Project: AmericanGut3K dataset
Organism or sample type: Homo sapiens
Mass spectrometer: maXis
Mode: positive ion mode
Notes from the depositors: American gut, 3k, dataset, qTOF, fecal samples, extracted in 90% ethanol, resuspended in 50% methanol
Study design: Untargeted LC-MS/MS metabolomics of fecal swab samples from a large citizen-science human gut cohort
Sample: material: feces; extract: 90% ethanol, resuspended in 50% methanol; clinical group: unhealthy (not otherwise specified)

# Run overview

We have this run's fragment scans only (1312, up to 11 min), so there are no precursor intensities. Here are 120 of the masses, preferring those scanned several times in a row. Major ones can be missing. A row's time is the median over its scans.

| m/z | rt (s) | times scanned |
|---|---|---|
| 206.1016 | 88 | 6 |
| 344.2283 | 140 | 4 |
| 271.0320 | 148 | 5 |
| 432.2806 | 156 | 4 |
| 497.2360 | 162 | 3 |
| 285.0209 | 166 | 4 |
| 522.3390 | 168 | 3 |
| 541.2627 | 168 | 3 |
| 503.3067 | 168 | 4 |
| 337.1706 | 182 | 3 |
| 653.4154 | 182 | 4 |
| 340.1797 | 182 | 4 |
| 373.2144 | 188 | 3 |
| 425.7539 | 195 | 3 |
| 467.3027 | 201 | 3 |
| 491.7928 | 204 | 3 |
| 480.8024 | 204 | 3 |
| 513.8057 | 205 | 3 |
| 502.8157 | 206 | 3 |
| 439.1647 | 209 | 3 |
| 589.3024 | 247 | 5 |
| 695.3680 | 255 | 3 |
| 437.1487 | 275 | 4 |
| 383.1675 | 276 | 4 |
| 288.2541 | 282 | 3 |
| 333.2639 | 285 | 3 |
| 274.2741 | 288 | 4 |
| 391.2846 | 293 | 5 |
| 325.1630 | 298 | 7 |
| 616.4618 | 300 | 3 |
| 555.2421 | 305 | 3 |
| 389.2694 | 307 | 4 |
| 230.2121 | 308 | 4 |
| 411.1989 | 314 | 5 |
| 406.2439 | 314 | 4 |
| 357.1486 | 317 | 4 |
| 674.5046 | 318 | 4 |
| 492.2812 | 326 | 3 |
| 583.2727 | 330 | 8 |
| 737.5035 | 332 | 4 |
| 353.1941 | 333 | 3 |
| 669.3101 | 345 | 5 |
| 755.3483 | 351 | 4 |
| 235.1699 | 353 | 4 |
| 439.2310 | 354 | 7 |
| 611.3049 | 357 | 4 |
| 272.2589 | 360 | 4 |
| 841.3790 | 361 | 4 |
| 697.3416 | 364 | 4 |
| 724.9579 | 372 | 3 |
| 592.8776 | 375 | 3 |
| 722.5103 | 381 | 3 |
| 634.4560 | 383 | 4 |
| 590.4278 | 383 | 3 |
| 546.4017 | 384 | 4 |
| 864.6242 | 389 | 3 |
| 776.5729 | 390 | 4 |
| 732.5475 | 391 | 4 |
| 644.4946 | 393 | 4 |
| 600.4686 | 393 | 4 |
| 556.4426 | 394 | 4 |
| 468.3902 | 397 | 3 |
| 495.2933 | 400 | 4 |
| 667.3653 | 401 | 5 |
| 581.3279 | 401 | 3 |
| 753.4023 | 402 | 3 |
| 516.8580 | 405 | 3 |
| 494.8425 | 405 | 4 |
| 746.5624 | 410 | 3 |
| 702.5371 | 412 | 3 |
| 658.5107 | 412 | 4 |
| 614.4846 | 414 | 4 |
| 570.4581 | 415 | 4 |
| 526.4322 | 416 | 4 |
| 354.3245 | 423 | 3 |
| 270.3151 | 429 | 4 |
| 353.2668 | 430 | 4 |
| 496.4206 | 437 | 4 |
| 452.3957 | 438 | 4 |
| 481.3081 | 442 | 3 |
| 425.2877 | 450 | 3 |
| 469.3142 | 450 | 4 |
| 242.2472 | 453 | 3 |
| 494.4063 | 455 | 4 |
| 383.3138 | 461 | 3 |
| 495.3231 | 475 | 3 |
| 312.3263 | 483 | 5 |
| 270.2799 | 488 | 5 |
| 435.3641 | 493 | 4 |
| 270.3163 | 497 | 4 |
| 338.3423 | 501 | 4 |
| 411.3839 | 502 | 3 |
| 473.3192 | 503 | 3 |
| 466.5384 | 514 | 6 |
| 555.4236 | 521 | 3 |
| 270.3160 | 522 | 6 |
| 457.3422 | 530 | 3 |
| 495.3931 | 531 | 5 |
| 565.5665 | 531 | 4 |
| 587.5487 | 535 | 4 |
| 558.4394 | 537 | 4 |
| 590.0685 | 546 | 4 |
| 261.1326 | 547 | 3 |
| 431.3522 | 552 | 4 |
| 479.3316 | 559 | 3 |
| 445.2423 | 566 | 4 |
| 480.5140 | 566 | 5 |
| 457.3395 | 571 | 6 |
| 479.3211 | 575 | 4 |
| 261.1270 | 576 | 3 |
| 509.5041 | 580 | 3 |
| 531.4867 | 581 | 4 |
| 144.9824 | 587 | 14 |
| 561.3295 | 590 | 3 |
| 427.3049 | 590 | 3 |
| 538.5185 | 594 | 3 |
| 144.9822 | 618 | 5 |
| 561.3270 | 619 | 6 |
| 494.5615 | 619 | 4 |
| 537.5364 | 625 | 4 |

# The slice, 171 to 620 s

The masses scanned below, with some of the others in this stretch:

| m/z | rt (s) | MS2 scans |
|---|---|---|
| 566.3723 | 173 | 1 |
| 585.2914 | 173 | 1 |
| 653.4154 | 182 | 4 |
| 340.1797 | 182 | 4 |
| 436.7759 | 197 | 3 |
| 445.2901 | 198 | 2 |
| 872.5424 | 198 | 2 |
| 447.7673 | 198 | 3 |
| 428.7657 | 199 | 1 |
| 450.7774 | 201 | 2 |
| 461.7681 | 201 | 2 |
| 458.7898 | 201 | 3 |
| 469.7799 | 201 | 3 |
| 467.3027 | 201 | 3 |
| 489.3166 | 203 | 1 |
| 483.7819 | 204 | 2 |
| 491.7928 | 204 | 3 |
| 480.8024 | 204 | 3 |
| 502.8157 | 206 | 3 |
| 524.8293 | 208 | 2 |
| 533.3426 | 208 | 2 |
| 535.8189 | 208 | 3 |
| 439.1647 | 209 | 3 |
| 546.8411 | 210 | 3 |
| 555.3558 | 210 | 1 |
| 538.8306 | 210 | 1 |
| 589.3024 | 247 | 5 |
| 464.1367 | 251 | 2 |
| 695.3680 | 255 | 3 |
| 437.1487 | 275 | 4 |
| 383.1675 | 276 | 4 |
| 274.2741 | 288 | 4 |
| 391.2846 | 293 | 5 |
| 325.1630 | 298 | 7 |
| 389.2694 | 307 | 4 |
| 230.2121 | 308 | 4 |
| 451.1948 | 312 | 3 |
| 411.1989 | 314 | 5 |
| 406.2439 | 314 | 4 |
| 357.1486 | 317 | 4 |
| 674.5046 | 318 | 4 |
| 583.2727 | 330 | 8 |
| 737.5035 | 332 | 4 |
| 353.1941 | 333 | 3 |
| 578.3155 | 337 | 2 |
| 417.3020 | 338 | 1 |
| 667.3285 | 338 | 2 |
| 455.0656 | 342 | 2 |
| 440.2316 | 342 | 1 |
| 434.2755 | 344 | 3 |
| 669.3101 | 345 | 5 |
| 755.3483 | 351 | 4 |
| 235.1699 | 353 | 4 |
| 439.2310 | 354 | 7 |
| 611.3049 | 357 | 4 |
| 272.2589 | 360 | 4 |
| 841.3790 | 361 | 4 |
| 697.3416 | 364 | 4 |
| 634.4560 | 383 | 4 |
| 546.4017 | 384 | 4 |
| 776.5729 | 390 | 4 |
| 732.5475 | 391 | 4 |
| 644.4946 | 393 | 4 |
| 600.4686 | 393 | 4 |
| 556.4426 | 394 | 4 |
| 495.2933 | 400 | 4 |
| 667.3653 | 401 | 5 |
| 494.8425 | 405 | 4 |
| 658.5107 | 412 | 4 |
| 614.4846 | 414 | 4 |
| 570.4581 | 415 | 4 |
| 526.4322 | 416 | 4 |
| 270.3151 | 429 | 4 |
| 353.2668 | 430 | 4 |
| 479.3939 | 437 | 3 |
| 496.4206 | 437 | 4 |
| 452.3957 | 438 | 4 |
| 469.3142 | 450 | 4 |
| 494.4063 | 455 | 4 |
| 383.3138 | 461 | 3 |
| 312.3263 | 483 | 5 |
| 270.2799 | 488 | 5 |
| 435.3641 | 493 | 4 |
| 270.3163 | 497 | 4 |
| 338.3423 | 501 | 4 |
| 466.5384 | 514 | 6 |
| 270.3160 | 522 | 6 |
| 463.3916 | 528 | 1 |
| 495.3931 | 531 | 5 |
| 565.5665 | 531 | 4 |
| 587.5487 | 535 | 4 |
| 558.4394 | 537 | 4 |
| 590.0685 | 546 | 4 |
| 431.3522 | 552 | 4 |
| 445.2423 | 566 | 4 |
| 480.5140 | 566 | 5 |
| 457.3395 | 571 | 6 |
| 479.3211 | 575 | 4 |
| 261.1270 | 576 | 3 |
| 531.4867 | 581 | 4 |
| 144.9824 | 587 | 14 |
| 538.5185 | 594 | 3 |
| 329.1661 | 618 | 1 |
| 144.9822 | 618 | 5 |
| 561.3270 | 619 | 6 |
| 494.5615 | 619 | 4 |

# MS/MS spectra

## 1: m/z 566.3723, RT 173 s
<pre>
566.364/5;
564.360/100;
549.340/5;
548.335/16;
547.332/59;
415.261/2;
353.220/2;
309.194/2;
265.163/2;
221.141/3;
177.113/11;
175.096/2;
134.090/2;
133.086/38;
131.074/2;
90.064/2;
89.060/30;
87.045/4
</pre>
Formula candidates: C28H58NO6P2+ 0.12. Low-mass fragments fit 89.060 C4H9O2+. Commonly read as 89.060 (polyethylene glycol unit), though other structures fit.

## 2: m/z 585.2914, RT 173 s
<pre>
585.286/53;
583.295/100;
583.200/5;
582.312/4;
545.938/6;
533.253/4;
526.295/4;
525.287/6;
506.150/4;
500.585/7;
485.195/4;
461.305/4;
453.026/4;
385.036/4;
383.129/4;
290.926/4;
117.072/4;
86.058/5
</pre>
Best ion formula, uncertain: C24H50KO13+. This scan alone may not settle the call. Some main peaks are unassigned, so the spectrum may be mixed.

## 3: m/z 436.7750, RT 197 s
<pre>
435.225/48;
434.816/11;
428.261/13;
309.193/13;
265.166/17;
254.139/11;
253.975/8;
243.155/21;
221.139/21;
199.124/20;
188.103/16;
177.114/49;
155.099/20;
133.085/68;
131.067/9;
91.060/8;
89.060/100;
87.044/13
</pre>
Low-mass fragments fit 89.060 C4H9O2+, 87.044 C4H7O2+. Commonly read as 89.060 (polyethylene glycol unit), though other structures fit.

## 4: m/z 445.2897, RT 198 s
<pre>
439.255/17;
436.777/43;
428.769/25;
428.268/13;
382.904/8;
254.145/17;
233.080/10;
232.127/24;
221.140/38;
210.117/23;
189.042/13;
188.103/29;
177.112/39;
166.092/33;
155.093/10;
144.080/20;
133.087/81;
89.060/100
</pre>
Low-mass fragments fit 144.080 C10H10N+, 89.060 C4H9O2+. Commonly read as 89.060 (polyethylene glycol unit), though other structures fit.

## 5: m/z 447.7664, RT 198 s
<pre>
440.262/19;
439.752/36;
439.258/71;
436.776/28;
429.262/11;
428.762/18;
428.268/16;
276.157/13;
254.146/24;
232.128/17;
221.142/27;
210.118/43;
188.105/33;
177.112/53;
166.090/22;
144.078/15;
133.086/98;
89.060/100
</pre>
Low-mass fragments fit 89.060 C4H9O2+. Commonly read as 89.060 (polyethylene glycol unit), though other structures fit.

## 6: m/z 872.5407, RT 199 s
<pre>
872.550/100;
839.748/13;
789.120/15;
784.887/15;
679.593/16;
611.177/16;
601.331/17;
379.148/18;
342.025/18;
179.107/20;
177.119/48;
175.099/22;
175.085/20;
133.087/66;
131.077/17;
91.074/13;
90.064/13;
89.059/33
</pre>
Low-mass fragments fit 89.059 C4H9O2+. Commonly read as 89.059 (polyethylene glycol unit), though other structures fit.

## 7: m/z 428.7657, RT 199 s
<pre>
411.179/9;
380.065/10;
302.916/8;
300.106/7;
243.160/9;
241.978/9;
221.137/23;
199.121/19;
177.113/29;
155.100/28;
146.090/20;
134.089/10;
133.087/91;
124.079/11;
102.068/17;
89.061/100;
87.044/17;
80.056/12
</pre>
Low-mass fragments fit 87.044 C4H7O2+.

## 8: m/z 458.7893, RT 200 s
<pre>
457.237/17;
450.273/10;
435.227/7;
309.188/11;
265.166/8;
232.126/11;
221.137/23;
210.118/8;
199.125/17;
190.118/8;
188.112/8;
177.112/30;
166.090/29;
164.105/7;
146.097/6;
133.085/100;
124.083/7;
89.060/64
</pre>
Low-mass fragments fit 146.097 C10H12N+, 89.060 C4H9O2+. Commonly read as 89.060 (polyethylene glycol unit), though other structures fit.

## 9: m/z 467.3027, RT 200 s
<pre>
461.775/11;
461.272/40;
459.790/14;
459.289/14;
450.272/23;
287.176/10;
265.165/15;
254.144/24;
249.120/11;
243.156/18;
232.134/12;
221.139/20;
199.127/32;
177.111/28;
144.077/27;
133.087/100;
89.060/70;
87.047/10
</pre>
Best ion formula, uncertain: C26H43O7+. This scan alone may not settle the call.

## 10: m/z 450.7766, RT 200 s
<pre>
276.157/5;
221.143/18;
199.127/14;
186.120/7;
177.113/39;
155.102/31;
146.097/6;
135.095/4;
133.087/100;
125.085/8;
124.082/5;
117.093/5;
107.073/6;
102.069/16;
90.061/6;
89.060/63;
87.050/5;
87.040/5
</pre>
Low-mass fragments fit 146.097 C10H12N+, 89.060 C4H9O2+. Commonly read as 89.060 (polyethylene glycol unit), though other structures fit.

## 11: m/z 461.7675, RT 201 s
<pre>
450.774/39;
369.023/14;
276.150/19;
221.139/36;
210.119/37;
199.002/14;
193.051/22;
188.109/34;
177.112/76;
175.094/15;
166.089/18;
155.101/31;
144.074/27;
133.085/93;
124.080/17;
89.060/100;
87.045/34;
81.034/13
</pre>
Low-mass fragments fit 89.060 C4H9O2+, 87.045 C4H7O2+, 81.034 C5H5O+. Commonly read as 89.060 (polyethylene glycol unit), though other structures fit.

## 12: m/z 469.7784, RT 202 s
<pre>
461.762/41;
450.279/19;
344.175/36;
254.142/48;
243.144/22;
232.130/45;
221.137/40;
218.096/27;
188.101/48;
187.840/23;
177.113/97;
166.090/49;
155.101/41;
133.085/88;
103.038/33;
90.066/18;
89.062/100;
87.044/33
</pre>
Low-mass fragments fit 103.038 C4H7O3+, 87.044 C4H7O2+.

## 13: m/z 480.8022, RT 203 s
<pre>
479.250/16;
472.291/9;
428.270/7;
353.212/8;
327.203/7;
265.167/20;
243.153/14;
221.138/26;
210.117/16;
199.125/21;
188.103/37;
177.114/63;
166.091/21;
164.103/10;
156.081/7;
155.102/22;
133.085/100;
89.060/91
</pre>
Low-mass fragments fit 156.081 C11H10N+, 89.060 C4H9O2+. Commonly read as 89.060 (polyethylene glycol unit), though other structures fit.

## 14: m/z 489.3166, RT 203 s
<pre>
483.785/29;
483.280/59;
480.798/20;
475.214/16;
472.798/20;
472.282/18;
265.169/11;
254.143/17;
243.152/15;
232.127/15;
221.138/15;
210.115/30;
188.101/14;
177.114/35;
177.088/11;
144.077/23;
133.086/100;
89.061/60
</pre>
Unassigned.

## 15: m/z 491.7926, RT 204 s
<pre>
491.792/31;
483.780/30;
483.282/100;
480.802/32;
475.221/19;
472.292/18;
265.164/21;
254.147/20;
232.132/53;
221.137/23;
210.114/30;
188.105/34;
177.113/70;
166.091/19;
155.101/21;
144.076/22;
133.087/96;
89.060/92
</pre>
Low-mass fragments fit 144.076 C5H10N3O2+, 89.060 C4H9O2+. Commonly read as 89.060 (polyethylene glycol unit), though other structures fit.

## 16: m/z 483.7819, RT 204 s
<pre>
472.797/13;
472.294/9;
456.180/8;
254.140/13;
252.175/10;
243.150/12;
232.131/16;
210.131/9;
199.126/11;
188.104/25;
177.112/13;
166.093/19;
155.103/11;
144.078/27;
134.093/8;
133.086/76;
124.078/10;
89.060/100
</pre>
Low-mass fragments fit 89.060 C4H9O2+. Commonly read as 89.060 (polyethylene glycol unit), though other structures fit.

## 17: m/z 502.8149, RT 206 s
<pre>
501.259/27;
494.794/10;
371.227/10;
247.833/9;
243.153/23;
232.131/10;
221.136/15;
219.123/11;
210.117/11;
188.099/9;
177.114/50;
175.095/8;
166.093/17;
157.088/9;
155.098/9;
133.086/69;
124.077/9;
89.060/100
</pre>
Low-mass fragments fit 89.060 C4H9O2+. Commonly read as 89.060 (polyethylene glycol unit), though other structures fit.

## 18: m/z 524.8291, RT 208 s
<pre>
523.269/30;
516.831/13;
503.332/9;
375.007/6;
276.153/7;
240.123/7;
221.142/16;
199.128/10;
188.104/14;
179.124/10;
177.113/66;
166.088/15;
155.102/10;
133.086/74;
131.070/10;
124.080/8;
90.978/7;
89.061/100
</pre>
Not annotated.

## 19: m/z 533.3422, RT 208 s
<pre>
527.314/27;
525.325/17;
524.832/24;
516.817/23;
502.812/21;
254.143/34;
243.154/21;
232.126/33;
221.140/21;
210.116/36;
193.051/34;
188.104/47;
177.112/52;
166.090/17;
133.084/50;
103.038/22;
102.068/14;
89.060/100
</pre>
Low-mass fragments fit 103.038 C4H7O3+, 89.060 C4H9O2+. Commonly read as 89.060 (polyethylene glycol unit), though other structures fit.

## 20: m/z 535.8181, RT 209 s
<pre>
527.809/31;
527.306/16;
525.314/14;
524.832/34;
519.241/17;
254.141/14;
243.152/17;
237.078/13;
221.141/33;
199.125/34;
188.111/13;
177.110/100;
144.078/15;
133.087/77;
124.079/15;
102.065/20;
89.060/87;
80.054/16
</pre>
Low-mass fragments fit 102.065 C3H8N3O+, 89.060 C4H9O2+. Commonly read as 89.060 (polyethylene glycol unit), though other structures fit.

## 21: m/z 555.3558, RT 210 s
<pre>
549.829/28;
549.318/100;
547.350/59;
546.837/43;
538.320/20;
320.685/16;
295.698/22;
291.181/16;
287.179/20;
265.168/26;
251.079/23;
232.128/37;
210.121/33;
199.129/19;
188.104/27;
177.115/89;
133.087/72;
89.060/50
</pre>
Best ion formula, uncertain: C30H51O9+. This scan alone may not settle the call. Some main peaks are unassigned, so the spectrum may be mixed.

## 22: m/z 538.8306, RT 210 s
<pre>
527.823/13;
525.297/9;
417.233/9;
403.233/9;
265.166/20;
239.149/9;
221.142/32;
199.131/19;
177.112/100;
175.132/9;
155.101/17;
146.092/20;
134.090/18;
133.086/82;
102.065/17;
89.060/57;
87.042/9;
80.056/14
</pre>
Low-mass fragments fit 146.092 C5H12N3O2+, 89.060 C4H9O2+. Commonly read as 89.060 (polyethylene glycol unit), though other structures fit.

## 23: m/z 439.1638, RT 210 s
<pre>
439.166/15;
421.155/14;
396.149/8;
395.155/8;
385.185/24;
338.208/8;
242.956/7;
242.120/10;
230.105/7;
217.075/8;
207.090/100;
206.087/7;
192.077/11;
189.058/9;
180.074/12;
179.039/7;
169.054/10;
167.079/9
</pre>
Best ion formula, uncertain: C22H24ClN6O2+. (p = 0.70).
Peaks:
180.074 C6H8N6O+•
217.075 C15H9N2+
230.105 C10H17ClN3O+
421.155 C22H22ClN6O+
439.166 C22H24ClN6O2+ precursor
Possible structures for C22H23ClN6O2 [M+H]+ (probability):
CC(O)CCc1nc(Cl)c(CO)n1Cc1ccc(-c2ccccc2-c2nn[nH]n2)cc1 0.31
CCCC(O)c1nc(Cl)c(CO)n1Cc1ccc(-c2ccccc2-c2nn[nH]n2)cc1 0.24
CCCCc1nc(Cl)c(C(O)O)n1Cc1ccc(-c2ccccc2-c2nn[nH]n2)cc1 0.06
none of these 0.39

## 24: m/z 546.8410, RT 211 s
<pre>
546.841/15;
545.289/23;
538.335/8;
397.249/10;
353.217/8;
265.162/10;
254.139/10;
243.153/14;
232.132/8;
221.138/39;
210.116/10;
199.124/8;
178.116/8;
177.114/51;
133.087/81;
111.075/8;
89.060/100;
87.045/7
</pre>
Low-mass fragments fit 89.060 C4H9O2+. Commonly read as 89.060 (polyethylene glycol unit), though other structures fit.

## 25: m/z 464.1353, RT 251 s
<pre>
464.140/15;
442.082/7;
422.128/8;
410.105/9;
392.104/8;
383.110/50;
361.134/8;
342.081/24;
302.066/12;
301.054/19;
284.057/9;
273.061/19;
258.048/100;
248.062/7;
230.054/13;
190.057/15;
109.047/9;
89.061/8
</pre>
Unassigned.

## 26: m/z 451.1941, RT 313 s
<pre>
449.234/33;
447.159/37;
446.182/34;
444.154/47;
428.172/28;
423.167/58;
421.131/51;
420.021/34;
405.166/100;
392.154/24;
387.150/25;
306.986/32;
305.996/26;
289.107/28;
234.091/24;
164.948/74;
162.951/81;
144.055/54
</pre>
No annotation.

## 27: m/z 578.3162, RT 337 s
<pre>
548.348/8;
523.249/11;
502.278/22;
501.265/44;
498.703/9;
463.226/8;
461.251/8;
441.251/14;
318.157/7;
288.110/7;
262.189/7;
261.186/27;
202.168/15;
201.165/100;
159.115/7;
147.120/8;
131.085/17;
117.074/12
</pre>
Best ion formula, uncertain: C27H48NO12+. This scan alone may not settle the call.

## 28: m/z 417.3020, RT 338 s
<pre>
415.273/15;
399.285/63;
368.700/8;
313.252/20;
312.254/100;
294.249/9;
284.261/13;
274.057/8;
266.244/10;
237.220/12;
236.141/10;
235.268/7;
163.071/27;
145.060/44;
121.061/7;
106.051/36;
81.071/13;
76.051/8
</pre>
Best ion formula, uncertain: C26H41O4+. This scan alone may not settle the call. Some main peaks are unassigned, so the spectrum may be mixed.

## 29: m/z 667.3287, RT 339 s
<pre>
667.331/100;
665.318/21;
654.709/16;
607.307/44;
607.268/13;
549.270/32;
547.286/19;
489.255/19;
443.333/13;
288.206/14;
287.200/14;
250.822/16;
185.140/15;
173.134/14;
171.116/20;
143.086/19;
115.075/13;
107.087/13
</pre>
Best ion formula, uncertain: C32H52NaO13+. This scan alone may not settle the call.

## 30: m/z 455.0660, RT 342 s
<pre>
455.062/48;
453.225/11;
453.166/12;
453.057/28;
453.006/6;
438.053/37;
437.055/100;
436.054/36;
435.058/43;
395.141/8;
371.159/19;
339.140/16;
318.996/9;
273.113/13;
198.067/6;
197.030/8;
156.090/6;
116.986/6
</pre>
Neutral losses: H2O to 437.055, HF to 435.058.

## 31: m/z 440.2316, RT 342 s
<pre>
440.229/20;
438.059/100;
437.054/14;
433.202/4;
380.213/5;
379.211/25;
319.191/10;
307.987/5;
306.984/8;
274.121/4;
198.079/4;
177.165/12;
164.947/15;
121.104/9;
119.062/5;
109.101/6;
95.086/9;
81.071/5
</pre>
Low-mass fragments fit 109.101 C8H13+, 95.086 C7H11+.

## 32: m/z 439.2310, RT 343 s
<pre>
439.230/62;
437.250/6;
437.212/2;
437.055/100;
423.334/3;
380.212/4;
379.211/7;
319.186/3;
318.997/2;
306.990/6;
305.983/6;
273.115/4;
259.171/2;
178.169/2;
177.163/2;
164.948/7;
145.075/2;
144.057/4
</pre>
Best ion formula, uncertain: C21H36NaO8+. This scan alone may not settle the call. Some main peaks are unassigned, so the spectrum may be mixed.

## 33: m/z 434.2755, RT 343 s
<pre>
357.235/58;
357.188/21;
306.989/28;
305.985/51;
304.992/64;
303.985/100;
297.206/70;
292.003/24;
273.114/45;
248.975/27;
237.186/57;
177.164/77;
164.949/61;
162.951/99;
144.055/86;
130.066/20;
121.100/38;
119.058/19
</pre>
The ion is C21H40NO8+. This scan alone may not settle the call. Some main peaks are unassigned, so the spectrum may be mixed.

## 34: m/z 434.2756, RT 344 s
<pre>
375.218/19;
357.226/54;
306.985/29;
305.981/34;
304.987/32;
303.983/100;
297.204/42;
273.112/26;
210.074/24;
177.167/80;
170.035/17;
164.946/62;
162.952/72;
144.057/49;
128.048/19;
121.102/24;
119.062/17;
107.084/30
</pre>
The ion is C21H40NO8+. This scan alone may not settle the call. Some main peaks are unassigned, so the spectrum may be mixed.

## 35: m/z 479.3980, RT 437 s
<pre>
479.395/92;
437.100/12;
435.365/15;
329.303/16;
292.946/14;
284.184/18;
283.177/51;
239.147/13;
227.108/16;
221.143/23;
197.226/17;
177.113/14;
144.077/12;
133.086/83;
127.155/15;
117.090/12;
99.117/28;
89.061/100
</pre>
Low-mass fragments fit 99.117 C7H15+.

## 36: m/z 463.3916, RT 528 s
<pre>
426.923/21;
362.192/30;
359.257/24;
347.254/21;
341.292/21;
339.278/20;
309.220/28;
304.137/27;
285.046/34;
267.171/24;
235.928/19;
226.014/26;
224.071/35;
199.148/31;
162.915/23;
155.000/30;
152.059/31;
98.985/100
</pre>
Best ion formula, uncertain: C26H56O4P+. Some main peaks are unassigned, so the spectrum may be mixed.

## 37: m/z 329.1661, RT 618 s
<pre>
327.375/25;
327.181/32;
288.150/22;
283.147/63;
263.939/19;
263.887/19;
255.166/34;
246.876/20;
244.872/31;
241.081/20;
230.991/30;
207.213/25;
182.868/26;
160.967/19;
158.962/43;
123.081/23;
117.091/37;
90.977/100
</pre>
Neutral losses: C2H2O3 to 255.166. Low-mass fragments fit 123.081 C8H11O+, 117.091 C6H13O2+.

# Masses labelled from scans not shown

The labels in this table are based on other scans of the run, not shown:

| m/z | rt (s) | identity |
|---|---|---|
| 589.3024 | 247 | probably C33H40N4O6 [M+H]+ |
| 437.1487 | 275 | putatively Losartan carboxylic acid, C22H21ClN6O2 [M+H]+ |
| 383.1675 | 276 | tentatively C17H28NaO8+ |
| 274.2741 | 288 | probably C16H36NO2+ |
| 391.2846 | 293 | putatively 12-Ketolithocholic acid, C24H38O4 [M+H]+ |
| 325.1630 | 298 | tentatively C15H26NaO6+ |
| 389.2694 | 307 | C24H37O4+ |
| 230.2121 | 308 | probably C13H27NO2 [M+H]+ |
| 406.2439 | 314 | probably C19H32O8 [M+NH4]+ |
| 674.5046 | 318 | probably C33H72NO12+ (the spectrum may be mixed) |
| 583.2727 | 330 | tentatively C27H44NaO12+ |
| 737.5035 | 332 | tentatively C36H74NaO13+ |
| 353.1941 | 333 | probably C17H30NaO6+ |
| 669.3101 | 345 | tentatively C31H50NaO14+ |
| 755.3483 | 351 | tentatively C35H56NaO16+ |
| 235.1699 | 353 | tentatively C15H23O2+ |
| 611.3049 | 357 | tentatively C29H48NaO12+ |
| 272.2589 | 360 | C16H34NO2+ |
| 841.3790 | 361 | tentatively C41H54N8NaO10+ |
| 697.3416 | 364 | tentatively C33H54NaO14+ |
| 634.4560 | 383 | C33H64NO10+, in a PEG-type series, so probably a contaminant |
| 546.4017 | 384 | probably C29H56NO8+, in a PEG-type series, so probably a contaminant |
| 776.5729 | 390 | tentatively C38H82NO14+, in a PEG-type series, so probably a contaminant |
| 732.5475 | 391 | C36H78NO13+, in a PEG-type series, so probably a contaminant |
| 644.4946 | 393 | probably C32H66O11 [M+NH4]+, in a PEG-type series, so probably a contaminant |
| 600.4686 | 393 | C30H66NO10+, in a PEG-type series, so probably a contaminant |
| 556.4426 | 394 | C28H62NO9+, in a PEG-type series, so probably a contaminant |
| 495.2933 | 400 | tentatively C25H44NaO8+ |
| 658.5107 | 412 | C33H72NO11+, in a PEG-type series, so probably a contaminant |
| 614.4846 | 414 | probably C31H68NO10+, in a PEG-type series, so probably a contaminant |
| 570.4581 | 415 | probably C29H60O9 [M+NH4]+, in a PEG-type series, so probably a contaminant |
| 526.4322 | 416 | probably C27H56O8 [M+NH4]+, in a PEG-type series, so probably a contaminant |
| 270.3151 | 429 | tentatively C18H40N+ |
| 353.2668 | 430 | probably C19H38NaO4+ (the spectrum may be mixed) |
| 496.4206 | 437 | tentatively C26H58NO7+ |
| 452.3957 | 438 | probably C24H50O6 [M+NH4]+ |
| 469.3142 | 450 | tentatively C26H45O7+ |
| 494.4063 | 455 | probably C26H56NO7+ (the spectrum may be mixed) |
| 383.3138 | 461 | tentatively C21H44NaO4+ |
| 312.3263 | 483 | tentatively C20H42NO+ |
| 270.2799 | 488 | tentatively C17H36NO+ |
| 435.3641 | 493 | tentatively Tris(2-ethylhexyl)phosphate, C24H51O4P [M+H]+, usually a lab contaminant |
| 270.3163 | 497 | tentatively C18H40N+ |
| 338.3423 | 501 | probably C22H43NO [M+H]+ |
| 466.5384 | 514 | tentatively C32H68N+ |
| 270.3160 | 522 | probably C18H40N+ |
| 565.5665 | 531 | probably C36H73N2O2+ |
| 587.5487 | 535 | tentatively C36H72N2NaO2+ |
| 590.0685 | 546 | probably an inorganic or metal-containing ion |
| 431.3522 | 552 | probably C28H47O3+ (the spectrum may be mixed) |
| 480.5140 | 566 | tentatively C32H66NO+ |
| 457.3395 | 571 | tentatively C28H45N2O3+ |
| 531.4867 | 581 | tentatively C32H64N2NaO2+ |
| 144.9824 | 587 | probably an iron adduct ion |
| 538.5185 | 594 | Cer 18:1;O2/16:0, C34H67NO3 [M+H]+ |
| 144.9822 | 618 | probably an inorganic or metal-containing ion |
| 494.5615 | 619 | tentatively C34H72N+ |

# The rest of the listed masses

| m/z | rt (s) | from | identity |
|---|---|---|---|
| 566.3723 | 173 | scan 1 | unknown |
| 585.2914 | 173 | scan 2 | tentatively C24H50KO13+ (the spectrum may be mixed) |
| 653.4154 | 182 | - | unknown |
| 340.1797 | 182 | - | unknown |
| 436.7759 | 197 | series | probably an ethoxylated polymer, one of a series 44.026 Da apart in neutral mass |
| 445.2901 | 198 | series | probably an ethoxylated polymer, one of a series 44.026 Da apart in neutral mass |
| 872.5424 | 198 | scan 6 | unknown |
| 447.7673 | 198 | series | probably an ethoxylated polymer, one of a series 44.026 Da apart in neutral mass |
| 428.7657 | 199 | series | probably an ethoxylated polymer, one of a series 44.026 Da apart in neutral mass |
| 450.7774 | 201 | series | probably an ethoxylated polymer, one of a series 44.026 Da apart in neutral mass |
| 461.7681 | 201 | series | probably an ethoxylated polymer, one of a series 44.026 Da apart in neutral mass |
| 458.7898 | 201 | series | probably an ethoxylated polymer, one of a series 44.026 Da apart in neutral mass |
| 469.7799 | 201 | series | probably an ethoxylated polymer, one of a series 44.026 Da apart in neutral mass |
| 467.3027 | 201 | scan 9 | tentatively C26H43O7+, in a PEG-type series, so probably a contaminant |
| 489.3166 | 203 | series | probably an ethoxylated polymer, one of a series 44.026 Da apart in neutral mass |
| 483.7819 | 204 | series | probably an ethoxylated polymer, one of a series 44.026 Da apart in neutral mass |
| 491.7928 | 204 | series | probably an ethoxylated polymer, one of a series 44.026 Da apart in neutral mass |
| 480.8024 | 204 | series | probably an ethoxylated polymer, one of a series 44.026 Da apart in neutral mass |
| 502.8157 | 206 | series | probably an ethoxylated polymer, one of a series 44.026 Da apart in neutral mass |
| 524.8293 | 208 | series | probably an ethoxylated polymer, one of a series 44.026 Da apart in neutral mass |
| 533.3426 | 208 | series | probably an ethoxylated polymer, one of a series 44.026 Da apart in neutral mass |
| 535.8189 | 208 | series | probably an ethoxylated polymer, one of a series 44.026 Da apart in neutral mass |
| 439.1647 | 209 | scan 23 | tentatively C22H24ClN6O2+ |
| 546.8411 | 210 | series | probably an ethoxylated polymer, one of a series 44.026 Da apart in neutral mass |
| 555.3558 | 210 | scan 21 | tentatively C30H51O9+ (the spectrum may be mixed) |
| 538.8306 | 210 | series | probably an ethoxylated polymer, one of a series 44.026 Da apart in neutral mass |
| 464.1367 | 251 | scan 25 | unknown |
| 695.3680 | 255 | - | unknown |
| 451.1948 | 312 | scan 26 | unknown |
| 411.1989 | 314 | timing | probably [M+Na]+ of the molecule that gives 406.2439 (C19H32O8) |
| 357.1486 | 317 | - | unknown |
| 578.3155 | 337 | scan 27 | tentatively C27H48NO12+ |
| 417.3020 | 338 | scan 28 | tentatively C26H41O4+ (the spectrum may be mixed) |
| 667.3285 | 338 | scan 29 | tentatively C32H52NaO13+ |
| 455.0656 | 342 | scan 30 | unknown |
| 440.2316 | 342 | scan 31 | unknown |
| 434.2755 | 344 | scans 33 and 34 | probably C21H40NO8+ (the spectrum may be mixed) |
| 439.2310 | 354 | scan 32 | tentatively C21H36NaO8+ (the spectrum may be mixed) |
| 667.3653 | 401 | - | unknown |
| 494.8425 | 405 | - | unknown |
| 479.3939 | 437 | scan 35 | unknown |
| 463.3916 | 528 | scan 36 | tentatively C26H56O4P+ (the spectrum may be mixed) |
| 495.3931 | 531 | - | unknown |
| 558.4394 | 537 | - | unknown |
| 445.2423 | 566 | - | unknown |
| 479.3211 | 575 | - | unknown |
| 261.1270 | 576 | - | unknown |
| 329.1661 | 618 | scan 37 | unknown |
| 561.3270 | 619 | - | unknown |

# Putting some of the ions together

- At 314 s, 2 masses probably come from one molecule, C19H32O8: 406.2439 [M+NH4]+ and 411.1989 [M+Na]+.